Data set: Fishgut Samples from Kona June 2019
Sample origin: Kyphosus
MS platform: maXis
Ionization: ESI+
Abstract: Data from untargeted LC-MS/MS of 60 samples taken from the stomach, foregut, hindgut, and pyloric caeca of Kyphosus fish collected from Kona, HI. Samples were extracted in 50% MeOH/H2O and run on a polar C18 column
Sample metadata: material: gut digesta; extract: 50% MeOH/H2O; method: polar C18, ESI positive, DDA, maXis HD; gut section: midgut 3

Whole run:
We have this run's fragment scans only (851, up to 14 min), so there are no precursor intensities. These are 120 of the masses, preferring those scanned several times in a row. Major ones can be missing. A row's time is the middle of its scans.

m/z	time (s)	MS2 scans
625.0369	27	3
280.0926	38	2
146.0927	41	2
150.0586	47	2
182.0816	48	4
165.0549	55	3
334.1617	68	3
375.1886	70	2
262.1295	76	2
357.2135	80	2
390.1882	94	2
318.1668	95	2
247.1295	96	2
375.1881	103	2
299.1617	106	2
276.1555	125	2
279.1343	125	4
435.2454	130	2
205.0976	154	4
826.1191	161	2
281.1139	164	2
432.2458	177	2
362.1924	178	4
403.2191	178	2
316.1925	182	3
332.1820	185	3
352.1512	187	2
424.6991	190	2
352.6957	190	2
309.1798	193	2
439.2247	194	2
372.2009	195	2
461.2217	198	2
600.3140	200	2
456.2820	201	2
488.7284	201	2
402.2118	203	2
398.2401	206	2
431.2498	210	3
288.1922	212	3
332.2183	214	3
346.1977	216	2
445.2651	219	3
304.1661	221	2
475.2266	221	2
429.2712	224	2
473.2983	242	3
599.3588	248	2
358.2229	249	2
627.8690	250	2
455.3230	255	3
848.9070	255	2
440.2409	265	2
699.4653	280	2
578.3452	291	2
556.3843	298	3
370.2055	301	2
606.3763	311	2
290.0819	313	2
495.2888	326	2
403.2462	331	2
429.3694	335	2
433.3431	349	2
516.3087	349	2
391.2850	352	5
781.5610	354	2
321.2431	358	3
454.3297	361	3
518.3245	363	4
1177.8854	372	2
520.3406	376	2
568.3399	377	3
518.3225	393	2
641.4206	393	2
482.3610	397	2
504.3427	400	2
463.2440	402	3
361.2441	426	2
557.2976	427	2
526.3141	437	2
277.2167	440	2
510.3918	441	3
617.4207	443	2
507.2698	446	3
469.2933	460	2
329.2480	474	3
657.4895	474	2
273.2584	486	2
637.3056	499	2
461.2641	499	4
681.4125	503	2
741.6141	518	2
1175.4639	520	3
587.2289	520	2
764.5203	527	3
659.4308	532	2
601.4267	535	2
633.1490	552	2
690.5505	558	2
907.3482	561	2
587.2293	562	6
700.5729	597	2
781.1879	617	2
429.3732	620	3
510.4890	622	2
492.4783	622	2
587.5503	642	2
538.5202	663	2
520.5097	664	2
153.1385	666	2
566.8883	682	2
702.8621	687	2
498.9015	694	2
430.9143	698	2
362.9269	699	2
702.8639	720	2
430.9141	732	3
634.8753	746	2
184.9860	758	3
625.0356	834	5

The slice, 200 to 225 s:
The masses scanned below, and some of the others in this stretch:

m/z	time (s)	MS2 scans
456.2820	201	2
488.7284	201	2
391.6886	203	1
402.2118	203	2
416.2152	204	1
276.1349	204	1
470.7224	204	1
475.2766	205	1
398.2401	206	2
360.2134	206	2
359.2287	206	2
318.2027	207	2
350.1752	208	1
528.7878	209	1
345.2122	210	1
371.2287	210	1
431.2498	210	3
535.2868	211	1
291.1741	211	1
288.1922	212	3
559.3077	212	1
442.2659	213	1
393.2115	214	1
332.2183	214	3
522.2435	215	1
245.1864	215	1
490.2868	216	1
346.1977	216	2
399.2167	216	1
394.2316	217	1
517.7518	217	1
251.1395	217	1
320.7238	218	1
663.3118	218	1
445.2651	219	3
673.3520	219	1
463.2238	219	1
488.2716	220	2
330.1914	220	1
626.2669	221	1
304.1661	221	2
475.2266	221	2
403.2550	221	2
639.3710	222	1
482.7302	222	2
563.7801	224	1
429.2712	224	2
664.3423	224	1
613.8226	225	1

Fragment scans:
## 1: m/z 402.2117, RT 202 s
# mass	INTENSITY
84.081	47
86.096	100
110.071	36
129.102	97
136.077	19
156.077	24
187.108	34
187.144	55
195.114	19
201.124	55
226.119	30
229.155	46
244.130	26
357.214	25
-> Fragments with one fitting formula: 129.102 C6H13N2O+, 110.071 C5H8N3+, 86.096 C5H12N+, 84.081 C5H10N+. Often a marker: 110.071 (histidine immonium), 86.096 (leucine or isoleucine immonium), 84.081 (lysine or pipecolate immonium); isomers are possible.

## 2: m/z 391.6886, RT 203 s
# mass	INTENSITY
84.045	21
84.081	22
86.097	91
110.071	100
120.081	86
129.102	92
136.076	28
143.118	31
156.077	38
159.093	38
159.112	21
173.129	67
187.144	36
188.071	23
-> Fragments with one fitting formula: 173.129 C8H17N2O2+, 156.077 C6H10N3O2+, 143.118 C7H15N2O+, 136.076 C8H10NO+, 129.102 C6H13N2O+, 120.081 C8H10N+, 110.071 C5H8N3+, 86.097 C5H12N+, 84.081 C5H10N+. Often a marker: 136.076 (tyrosine immonium), 120.081 (phenylalanine immonium), 110.071 (histidine immonium); isomers are possible.

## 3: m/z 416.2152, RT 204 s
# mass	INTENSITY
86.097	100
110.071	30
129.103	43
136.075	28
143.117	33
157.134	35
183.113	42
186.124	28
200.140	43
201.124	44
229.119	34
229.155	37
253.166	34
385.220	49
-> Fragments with one fitting formula: 157.134 C8H17N2O+, 129.103 C6H13N2O+, 110.071 C5H8N3+, 86.097 C5H12N+. Often a marker: 110.071 (histidine immonium), 86.097 (leucine or isoleucine immonium); isomers are possible.

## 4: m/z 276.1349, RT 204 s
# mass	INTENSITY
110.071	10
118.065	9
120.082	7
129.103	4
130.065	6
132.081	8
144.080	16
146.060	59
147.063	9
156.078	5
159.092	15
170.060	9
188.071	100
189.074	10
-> [M+H]+ of C14H17N3O3; probably Alanyl-tryptophan, CC(N)C(=O)NC(Cc1c[nH]c2ccccc12)C(=O)O or a near isomer. Confidence 0.70. Class: Carboxylic acids and derivatives.
Annotated peaks:
  m/z 110.071 C5H8N3+
  m/z 118.065 C8H8N+
  m/z 130.065 C9H8N+
  m/z 132.081 C9H10N+
  m/z 144.080 C10H10N+
  m/z 146.060 C9H8NO+
  m/z 156.078 C6H10N3O2+
  m/z 159.092 C10H11N2+
  m/z 170.060 C11H8NO+
  m/z 188.071 C11H10NO2+

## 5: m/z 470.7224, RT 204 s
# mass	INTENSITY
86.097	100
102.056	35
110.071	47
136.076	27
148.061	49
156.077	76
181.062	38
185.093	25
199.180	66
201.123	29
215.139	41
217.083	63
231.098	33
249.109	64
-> Fragments with one fitting formula: 156.077 C6H10N3O2+, 148.061 C5H10NO4+, 136.076 C8H10NO+, 110.071 C5H8N3+, 102.056 C4H8NO2+, 86.097 C5H12N+. Often a marker: 136.076 (tyrosine immonium), 110.071 (histidine immonium), 86.097 (leucine or isoleucine immonium); isomers are possible.

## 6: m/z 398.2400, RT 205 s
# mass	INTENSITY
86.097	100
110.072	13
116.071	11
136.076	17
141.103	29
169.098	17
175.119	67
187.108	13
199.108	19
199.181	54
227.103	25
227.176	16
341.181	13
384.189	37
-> Fragments with one fitting formula: 169.098 C8H13N2O2+, 141.103 C7H13N2O+, 136.076 C8H10NO+, 116.071 C5H10NO2+, 110.072 C5H8N3+, 86.097 C5H12N+. Often a marker: 136.076 (tyrosine immonium), 86.097 (leucine or isoleucine immonium); isomers are possible. Tentative formulas, best first: C18H32N5O5+, score 0.24.

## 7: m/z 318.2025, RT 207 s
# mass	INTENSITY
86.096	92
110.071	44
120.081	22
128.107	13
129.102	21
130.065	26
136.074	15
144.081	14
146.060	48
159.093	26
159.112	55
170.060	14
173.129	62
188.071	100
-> C14H28N3O5+; most likely C14H27N3O5 as [M+H]+. No structure assigned. Confidence 0.94.
Annotated peaks:
  m/z 86.096 C5H12N+
  m/z 110.071 C5H8N3+
  m/z 120.081 C8H10N+
  m/z 128.107 C7H14NO+
  m/z 129.102 C6H13N2O+
  m/z 130.065 C9H8N+
  m/z 144.081 C10H10N+
  m/z 146.060 C9H8NO+
  m/z 159.112 C7H15N2O2+
  m/z 170.060 C11H8NO+
  m/z 173.129 C8H17N2O2+
Candidates for C14H27N3O5 [M+H]+, with the chance of each:
  Ser-Ile-Val, CCC(C)C(NC(=O)C(N)CO)C(=O)NC(C(=O)O)C(C)C (0.07)
  Ser-Leu-Val, CC(C)CC(NC(=O)C(N)CO)C(=O)NC(C(=O)O)C(C)C (0.05)
  Leu-Ser-Val, CC(C)CC(N)C(=O)NC(CO)C(=O)NC(C(=O)O)C(C)C (0.03)
  none of these (0.85)

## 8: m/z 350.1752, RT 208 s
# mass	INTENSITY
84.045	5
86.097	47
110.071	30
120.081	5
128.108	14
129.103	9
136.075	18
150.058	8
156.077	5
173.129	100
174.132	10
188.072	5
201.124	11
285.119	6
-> C14H28N3O5S+; most likely C14H27N3O5S as [M+H]+. No structure assigned. Confidence 0.97. Class: Carboxylic acids and derivatives.
Annotated peaks:
  m/z 84.045 C4H6NO+
  m/z 86.097 C5H12N+
  m/z 110.071 C5H8N3+
  m/z 120.081 C8H10N+
  m/z 128.108 C7H14NO+
  m/z 129.103 C6H13N2O+
  m/z 136.075 C8H10NO+
  m/z 150.058 C5H12NO2S+
  m/z 156.077 C6H10N3O2+
  m/z 173.129 C8H17N2O2+
  m/z 201.124 C9H17N2O3+
Candidates for C14H27N3O5S [M+H]+, with the chance of each:
  Ser-Leu-Met, CSCCC(NC(=O)C(CC(C)C)NC(=O)C(N)CO)C(=O)O (0.06)
  Ser-Ile-Met, CCC(C)C(NC(=O)C(N)CO)C(=O)NC(CCSC)C(=O)O (0.05)
  none of these (0.89)

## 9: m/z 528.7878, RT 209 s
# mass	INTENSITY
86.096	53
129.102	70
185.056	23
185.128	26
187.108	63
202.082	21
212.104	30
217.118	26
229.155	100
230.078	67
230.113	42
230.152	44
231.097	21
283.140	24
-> Fragments with one fitting formula: 129.102 C6H13N2O+, 86.096 C5H12N+. Often a marker: 86.096 (leucine or isoleucine immonium); isomers are possible.

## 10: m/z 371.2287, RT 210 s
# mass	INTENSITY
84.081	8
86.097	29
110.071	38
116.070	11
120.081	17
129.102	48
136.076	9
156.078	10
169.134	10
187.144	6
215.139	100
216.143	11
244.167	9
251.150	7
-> C17H31N4O5+; most likely C17H30N4O5 as [M+H]+. No structure assigned. Confidence 0.73.
Annotated peaks:
  m/z 84.081 C5H10N+
  m/z 86.097 C5H12N+
  m/z 110.071 C5H8N3+
  m/z 116.070 C5H10NO2+
  m/z 120.081 C8H10N+
  m/z 129.102 C6H13N2O+
  m/z 136.076 C8H10NO+
  m/z 156.078 C6H10N3O2+
  m/z 169.134 C9H17N2O+
  m/z 187.144 C9H19N2O2+
  m/z 215.139 C10H19N2O3+
  m/z 251.150 C12H19N4O2+

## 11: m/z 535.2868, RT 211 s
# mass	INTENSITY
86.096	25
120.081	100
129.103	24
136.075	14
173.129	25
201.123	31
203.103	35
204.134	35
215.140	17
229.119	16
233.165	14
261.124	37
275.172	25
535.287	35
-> Fragments with one fitting formula: 129.103 C6H13N2O+, 120.081 C8H10N+, 86.096 C5H12N+. Often a marker: 120.081 (phenylalanine immonium), 86.096 (leucine or isoleucine immonium); isomers are possible.

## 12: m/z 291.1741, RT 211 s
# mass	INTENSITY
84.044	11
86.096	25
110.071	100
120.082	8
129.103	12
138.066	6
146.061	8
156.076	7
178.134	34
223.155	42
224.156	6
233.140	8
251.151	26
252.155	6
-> Fragments with one fitting formula: 129.103 C6H13N2O+, 86.096 C5H12N+, 84.044 C4H6NO+. Often a marker: 86.096 (leucine or isoleucine immonium); isomers are possible.

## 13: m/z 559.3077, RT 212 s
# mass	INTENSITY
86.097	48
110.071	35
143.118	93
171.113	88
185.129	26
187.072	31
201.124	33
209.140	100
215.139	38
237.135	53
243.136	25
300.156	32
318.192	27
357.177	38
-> Fragments with one fitting formula: 171.113 C8H15N2O2+, 143.118 C7H15N2O+, 110.071 C5H8N3+, 86.097 C5H12N+. Often a marker: 110.071 (histidine immonium), 86.097 (leucine or isoleucine immonium); isomers are possible.

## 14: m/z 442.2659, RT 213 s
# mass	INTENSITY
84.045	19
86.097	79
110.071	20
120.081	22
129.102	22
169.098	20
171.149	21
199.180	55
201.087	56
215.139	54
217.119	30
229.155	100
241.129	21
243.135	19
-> C20H36N5O6+; most likely C20H35N5O6 as [M+H]+. No structure assigned. This scan alone may not settle the call. Confidence 0.75.
Annotated peaks:
  m/z 84.045 C4H6NO+
  m/z 86.097 C5H12N+
  m/z 110.071 C5H8N3+
  m/z 120.081 C8H10N+
  m/z 129.102 C6H13N2O+
  m/z 169.098 C8H13N2O2+
  m/z 171.149 C9H19N2O+
  m/z 199.180 C11H23N2O+
  m/z 201.087 C8H13N2O4+
  m/z 215.139 C10H19N2O3+
  m/z 217.119 C9H17N2O4+
  m/z 229.155 C11H21N2O3+
  m/z 241.129 C10H17N4O3+
  m/z 243.135 C11H19N2O4+
Candidates for C20H35N5O6 [M+H]+, with the chance of each:
  CCC(C)C(NC(=O)C1CCCN1C(=O)C(NC(=O)C(N)CC(N)=O)C(C)C)C(=O)O (in silico) (0.08)
  CC(C)CC(NC(=O)C1CCCN1C(=O)C(NC(=O)C(N)CC(N)=O)C(C)C)C(=O)O (in silico) (0.05)
  none of these (0.87)

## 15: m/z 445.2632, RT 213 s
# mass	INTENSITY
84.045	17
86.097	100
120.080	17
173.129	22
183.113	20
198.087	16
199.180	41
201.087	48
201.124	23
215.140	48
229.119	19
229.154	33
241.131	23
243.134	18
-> Fragments with one fitting formula: 173.129 C8H17N2O2+, 120.080 C8H10N+, 86.097 C5H12N+, 84.045 C4H6NO+. Often a marker: 120.080 (phenylalanine immonium), 86.097 (leucine or isoleucine immonium), 84.045 (glutamate or glutamine fragment); isomers are possible.

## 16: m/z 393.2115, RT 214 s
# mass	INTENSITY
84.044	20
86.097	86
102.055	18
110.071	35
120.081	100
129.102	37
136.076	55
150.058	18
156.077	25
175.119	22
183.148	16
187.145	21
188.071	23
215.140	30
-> Elutes with scan 10, and together they fit one molecule, C17H30N4O5, as [M+H]+ there and [M+Na]+ here. That would make the ion C17H30N4NaO5+.
Annotated peaks:
  m/z 84.044 C4H6NO+
  m/z 86.097 C5H12N+
  m/z 102.055 C4H8NO2+
  m/z 110.071 C5H8N3+
  m/z 120.081 C8H10N+
  m/z 129.102 C6H13N2O+
  m/z 136.076 C8H10NO+
  m/z 156.077 C6H10N3O2+
  m/z 175.119 C6H15N4O2+
  m/z 183.148 C10H19N2O+
  m/z 187.145 C9H19N2O2+
  m/z 188.071 C11H10NO2+
  m/z 215.140 C10H19N2O3+

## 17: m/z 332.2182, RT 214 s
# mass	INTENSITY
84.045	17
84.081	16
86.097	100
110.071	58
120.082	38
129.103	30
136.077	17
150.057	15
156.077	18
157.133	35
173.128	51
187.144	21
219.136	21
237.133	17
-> Tentative composition C15H30N3O5+. Confidence 0.54.
Annotated peaks:
  m/z 84.045 C4H6NO+
  m/z 84.081 C5H10N+
  m/z 86.097 C5H12N+
  m/z 110.071 C5H8N3+
  m/z 120.082 C8H10N+
  m/z 129.103 C6H13N2O+
  m/z 136.077 C8H10NO+
  m/z 156.077 C6H10N3O2+
  m/z 157.133 C8H17N2O+
  m/z 173.128 C8H17N2O2+
  m/z 187.144 C9H19N2O2+
Candidates for C15H29N3O5 [M+H]+, with the chance of each:
  Ser-Ile-Ile, CCC(C)C(NC(=O)C(NC(=O)C(N)CO)C(C)CC)C(=O)O (0.10)
  Ile-Ser-Ile, CCC(C)C(N)C(=O)NC(CO)C(=O)NC(C(=O)O)C(C)CC (0.08)
  Leu-Thr-Val, CC(C)CC(N)C(=O)NC(C(=O)NC(C(=O)O)C(C)C)C(C)O (0.06)
  none of these (0.76)

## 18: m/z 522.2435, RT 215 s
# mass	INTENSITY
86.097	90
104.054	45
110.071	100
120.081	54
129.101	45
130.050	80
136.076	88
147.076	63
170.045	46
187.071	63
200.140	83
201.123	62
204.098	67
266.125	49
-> Fragments with one fitting formula: 147.076 C5H11N2O3+, 136.076 C8H10NO+, 130.050 C5H8NO3+, 120.081 C8H10N+, 110.071 C5H8N3+, 86.097 C5H12N+. Often a marker: 136.076 (tyrosine immonium), 120.081 (phenylalanine immonium), 110.071 (histidine immonium); isomers are possible.

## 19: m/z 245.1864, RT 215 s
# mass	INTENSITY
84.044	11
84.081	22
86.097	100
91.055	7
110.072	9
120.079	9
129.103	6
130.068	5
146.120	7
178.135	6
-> C12H25N2O3+; most likely C12H24N2O3 as [M+H]+. No structure assigned. Confidence 0.89. Class: Carboxylic acids and derivatives.
Annotated peaks:
  m/z 84.044 C4H6NO+
  m/z 84.081 C5H10N+
  m/z 86.097 C5H12N+
  m/z 91.055 C7H7+
  m/z 129.103 C6H13N2O+

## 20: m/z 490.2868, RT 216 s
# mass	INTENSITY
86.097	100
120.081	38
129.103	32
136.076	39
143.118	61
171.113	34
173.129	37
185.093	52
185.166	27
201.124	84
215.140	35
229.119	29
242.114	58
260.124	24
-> C21H40N5O8+; most likely C21H39N5O8 as [M+H]+. No structure assigned. Confidence 0.86. Class: Polypeptides. This scan alone may not settle the call.
Annotated peaks:
  m/z 86.097 C5H12N+
  m/z 120.081 C8H10N+
  m/z 129.103 C6H13N2O+
  m/z 136.076 C8H10NO+
  m/z 143.118 C7H15N2O+
  m/z 171.113 C8H15N2O2+
  m/z 173.129 C8H17N2O2+
  m/z 185.093 C8H13N2O3+
  m/z 185.166 C10H21N2O+
  m/z 201.124 C9H17N2O3+
  m/z 215.140 C10H19N2O3+
  m/z 229.119 C10H17N2O4+
  m/z 242.114 C10H16N3O4+
  m/z 260.124 C10H18N3O5+

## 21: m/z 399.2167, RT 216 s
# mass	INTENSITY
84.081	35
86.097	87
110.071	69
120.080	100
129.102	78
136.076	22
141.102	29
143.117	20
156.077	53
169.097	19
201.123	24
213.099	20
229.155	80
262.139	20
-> Fragments with one fitting formula: 169.097 C8H13N2O2+, 141.102 C7H13N2O+, 136.076 C8H10NO+, 129.102 C6H13N2O+, 120.080 C8H10N+, 110.071 C5H8N3+, 86.097 C5H12N+, 84.081 C5H10N+. Often a marker: 136.076 (tyrosine immonium), 120.080 (phenylalanine immonium), 110.071 (histidine immonium); isomers are possible.

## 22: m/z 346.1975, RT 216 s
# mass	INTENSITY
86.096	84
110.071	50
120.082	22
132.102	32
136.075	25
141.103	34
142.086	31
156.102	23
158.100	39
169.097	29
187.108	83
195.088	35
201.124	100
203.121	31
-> [M+H]+ of C15H27N3O6; a weak lead is Leu-Asp-Val, CC(C)CC(N)C(=O)NC(CC(=O)O)C(=O)NC(C(=O)O)C(C)C or something close to it. Confidence 0.50.
Annotated peaks:
  m/z 86.096 C5H12N+
  m/z 110.071 C5H8N3+
  m/z 132.102 C6H14NO2+
  m/z 136.075 C8H10NO+
  m/z 141.103 C7H13N2O+
  m/z 142.086 C7H12NO2+
  m/z 156.102 C8H14NO2+
  m/z 169.097 C8H13N2O2+
  m/z 187.108 C8H15N2O3+
  m/z 195.088 C10H13NO3+•
  m/z 201.124 C9H17N2O3+

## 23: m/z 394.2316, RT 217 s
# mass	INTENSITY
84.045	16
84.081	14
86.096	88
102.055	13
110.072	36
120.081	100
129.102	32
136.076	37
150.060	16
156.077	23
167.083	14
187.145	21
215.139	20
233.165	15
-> Fragments with one fitting formula: 156.077 C6H10N3O2+, 136.076 C8H10NO+, 129.102 C6H13N2O+, 120.081 C8H10N+, 110.072 C5H8N3+, 102.055 C4H8NO2+, 86.096 C5H12N+, 84.081 C5H10N+, 84.045 C4H6NO+. Often a marker: 136.076 (tyrosine immonium), 120.081 (phenylalanine immonium), 110.072 (histidine immonium); isomers are possible.

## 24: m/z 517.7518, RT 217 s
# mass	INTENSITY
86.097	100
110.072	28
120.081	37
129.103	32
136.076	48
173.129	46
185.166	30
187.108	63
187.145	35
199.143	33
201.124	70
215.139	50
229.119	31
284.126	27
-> Fragments with one fitting formula: 173.129 C8H17N2O2+, 136.076 C8H10NO+, 129.103 C6H13N2O+, 120.081 C8H10N+, 86.097 C5H12N+. Often a marker: 136.076 (tyrosine immonium), 120.081 (phenylalanine immonium), 86.097 (leucine or isoleucine immonium); isomers are possible.

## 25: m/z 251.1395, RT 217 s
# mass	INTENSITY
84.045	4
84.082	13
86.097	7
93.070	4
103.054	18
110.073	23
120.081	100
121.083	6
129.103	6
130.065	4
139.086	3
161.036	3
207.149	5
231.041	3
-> [M+H]+ of C13H18N2O3; a weak lead is 2-[[(2S)-2-aminobutanoyl]amino]-3-phenylpropanoic acid, CCC(N)C(=O)NC(Cc1ccccc1)C(=O)O or something close to it. Confidence 0.50. Class: Carboxylic acids and derivatives.
Annotated peaks:
  m/z 84.045 C4H6NO+
  m/z 84.082 C5H10N+
  m/z 86.097 C5H12N+
  m/z 93.070 C7H9+
  m/z 103.054 C8H7+
  m/z 120.081 C8H10N+
  m/z 129.103 C6H13N2O+
  m/z 207.149 C12H19N2O+

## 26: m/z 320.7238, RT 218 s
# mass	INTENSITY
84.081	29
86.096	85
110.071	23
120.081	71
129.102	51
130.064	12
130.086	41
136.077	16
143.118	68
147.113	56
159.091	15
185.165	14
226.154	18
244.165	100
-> Fragments with one fitting formula: 120.081 C8H10N+, 110.071 C5H8N3+, 86.096 C5H12N+, 84.081 C5H10N+. Often a marker: 120.081 (phenylalanine immonium), 110.071 (histidine immonium), 86.096 (leucine or isoleucine immonium); isomers are possible.

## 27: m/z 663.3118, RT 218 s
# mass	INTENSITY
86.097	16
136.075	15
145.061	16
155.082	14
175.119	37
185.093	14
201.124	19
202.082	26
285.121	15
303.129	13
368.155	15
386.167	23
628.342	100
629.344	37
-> Fragments with one fitting formula: 155.082 C7H11N2O2+, 145.061 C5H9N2O3+, 86.097 C5H12N+. Often a marker: 86.097 (leucine or isoleucine immonium); isomers are possible.

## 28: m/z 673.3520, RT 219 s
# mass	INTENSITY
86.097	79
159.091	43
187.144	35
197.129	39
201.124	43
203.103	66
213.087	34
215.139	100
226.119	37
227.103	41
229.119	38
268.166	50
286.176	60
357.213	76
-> Fragments with one fitting formula: 159.091 C10H11N2+, 86.097 C5H12N+. Often a marker: 159.091 (tryptophan immonium), 86.097 (leucine or isoleucine immonium); isomers are possible.

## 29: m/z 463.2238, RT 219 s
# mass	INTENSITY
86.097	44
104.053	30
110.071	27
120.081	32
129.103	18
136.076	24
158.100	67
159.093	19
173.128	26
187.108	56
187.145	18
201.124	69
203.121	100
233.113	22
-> Fragments with one fitting formula: 136.076 C8H10NO+, 129.103 C6H13N2O+, 120.081 C8H10N+, 110.071 C5H8N3+, 86.097 C5H12N+. Often a marker: 136.076 (tyrosine immonium), 120.081 (phenylalanine immonium), 110.071 (histidine immonium); isomers are possible.

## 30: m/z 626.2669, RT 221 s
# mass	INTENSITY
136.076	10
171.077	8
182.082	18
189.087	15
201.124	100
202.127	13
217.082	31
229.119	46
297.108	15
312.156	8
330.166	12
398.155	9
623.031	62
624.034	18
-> [M+H]+ of C27H39N5O12; a weak lead is CC(C)CC(NC(=O)C(N)CC(=O)O)C(=O)NC(C(=O)NC(CC(=O)O)C(=O)NC(Cc1ccc(O)cc1)C(=O)O)C(C)O or something close to it. Confidence 0.56. Class: Polypeptides.
Annotated peaks:
  m/z 136.076 C8H10NO+
  m/z 171.077 C7H11N2O3+
  m/z 182.082 C9H12NO3+
  m/z 189.087 C7H13N2O4+
  m/z 201.124 C9H17N2O3+
  m/z 217.082 C8H13N2O5+
  m/z 229.119 C10H17N2O4+
  m/z 297.108 C13H17N2O6+
  m/z 312.156 C14H22N3O5+
  m/z 330.166 C14H24N3O6+
  m/z 398.155 C17H24N3O8+

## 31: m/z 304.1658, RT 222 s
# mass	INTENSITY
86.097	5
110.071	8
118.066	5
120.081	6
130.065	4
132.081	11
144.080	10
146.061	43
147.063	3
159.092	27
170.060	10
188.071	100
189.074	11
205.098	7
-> [M+H]+ of C16H21N3O3; a weak lead is Val-trp, CC(C)C(N)C(=O)NC(Cc1c[nH]c2ccccc12)C(=O)O or something close to it. Confidence 0.63. Class: Carboxylic acids and derivatives.
Annotated peaks:
  m/z 86.097 C5H12N+
  m/z 110.071 C5H8N3+
  m/z 120.081 C8H10N+
  m/z 130.065 C9H8N+
  m/z 132.081 C9H10N+
  m/z 144.080 C10H10N+
  m/z 146.061 C9H8NO+
  m/z 159.092 C10H11N2+
  m/z 170.060 C11H8NO+
  m/z 188.071 C11H10NO2+
  m/z 205.098 C11H13N2O2+

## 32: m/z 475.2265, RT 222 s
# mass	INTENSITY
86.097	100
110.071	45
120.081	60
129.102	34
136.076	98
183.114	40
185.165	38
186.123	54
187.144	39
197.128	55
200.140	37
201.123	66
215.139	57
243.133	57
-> Fragments with one fitting formula: 136.076 C8H10NO+, 129.102 C6H13N2O+, 120.081 C8H10N+, 110.071 C5H8N3+, 86.097 C5H12N+. Often a marker: 136.076 (tyrosine immonium), 120.081 (phenylalanine immonium), 110.071 (histidine immonium); isomers are possible.

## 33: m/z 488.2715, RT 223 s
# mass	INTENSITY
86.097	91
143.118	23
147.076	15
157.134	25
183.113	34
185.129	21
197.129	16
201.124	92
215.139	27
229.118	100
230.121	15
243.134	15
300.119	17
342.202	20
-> Tentative composition C21H38N5O8+. Confidence 0.69.
Annotated peaks:
  m/z 86.097 C5H12N+
  m/z 143.118 C7H15N2O+
  m/z 147.076 C5H11N2O3+
  m/z 157.134 C8H17N2O+
  m/z 183.113 C9H15N2O2+
  m/z 185.129 C9H17N2O2+
  m/z 197.129 C10H17N2O2+
  m/z 201.124 C9H17N2O3+
  m/z 215.139 C10H19N2O3+
  m/z 229.118 C10H17N2O4+
  m/z 243.134 C11H19N2O4+
  m/z 300.119 C12H18N3O6+
  m/z 342.202 C16H28N3O5+

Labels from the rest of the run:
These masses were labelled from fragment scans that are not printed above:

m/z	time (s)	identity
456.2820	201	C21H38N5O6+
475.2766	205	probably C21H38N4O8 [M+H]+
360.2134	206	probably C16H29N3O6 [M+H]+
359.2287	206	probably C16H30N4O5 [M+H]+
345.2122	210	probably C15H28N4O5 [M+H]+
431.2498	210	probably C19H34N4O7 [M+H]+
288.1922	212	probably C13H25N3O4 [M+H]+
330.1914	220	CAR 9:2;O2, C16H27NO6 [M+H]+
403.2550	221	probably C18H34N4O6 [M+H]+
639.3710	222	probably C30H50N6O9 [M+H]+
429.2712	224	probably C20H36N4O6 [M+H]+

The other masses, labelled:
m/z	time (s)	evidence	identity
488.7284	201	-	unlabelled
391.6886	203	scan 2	unlabelled
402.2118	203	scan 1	unlabelled
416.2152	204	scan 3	unlabelled
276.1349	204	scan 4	likely Alanyl-tryptophan or an isomer, C14H17N3O3 [M+H]+
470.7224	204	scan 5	unlabelled
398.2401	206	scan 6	unlabelled
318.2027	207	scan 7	probably C14H27N3O5 [M+H]+
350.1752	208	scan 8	probably C14H27N3O5S [M+H]+
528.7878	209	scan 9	unlabelled
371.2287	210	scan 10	probably C17H30N4O5 [M+H]+
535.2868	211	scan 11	unlabelled
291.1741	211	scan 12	unlabelled
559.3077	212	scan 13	unlabelled
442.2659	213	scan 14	probably C20H35N5O6 [M+H]+
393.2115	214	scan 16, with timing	probably [M+Na]+ of the molecule that gives 371.2287 (C17H30N4O5)
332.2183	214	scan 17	tentatively C15H30N3O5+
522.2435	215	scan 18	unlabelled
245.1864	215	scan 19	probably C12H24N2O3 [M+H]+
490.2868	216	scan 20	probably C21H39N5O8 [M+H]+
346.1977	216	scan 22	tentatively Leu-Asp-Val or an isomer, C15H27N3O6 [M+H]+
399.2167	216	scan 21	unlabelled
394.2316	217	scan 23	unlabelled
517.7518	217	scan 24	unlabelled
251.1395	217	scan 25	tentatively 2-[[(2S)-2-aminobutanoyl]amino]-3-phenylpropanoic acid or an isomer, C13H18N2O3 [M+H]+
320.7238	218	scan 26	unlabelled
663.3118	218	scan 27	unlabelled
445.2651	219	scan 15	unlabelled
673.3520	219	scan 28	unlabelled
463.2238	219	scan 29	unlabelled
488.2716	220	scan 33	tentatively C21H38N5O8+
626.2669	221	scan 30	tentatively CC(C)CC(NC(=O)C(N)CC(=O)O)C(=O)NC(C(=O)NC(CC(=O)O)C(=O)NC(Cc1ccc(O)cc1)C(=O)O)C(C)O or an isomer, C27H39N5O12 [M+H]+
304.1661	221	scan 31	tentatively Val-trp or an isomer, C16H21N3O3 [M+H]+
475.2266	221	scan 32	unlabelled
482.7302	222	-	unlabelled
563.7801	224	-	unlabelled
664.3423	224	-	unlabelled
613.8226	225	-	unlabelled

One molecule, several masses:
- At 210 s, 2 masses probably come from one molecule, C17H30N4O5: 371.2287 [M+H]+ and 393.2115 [M+Na]+.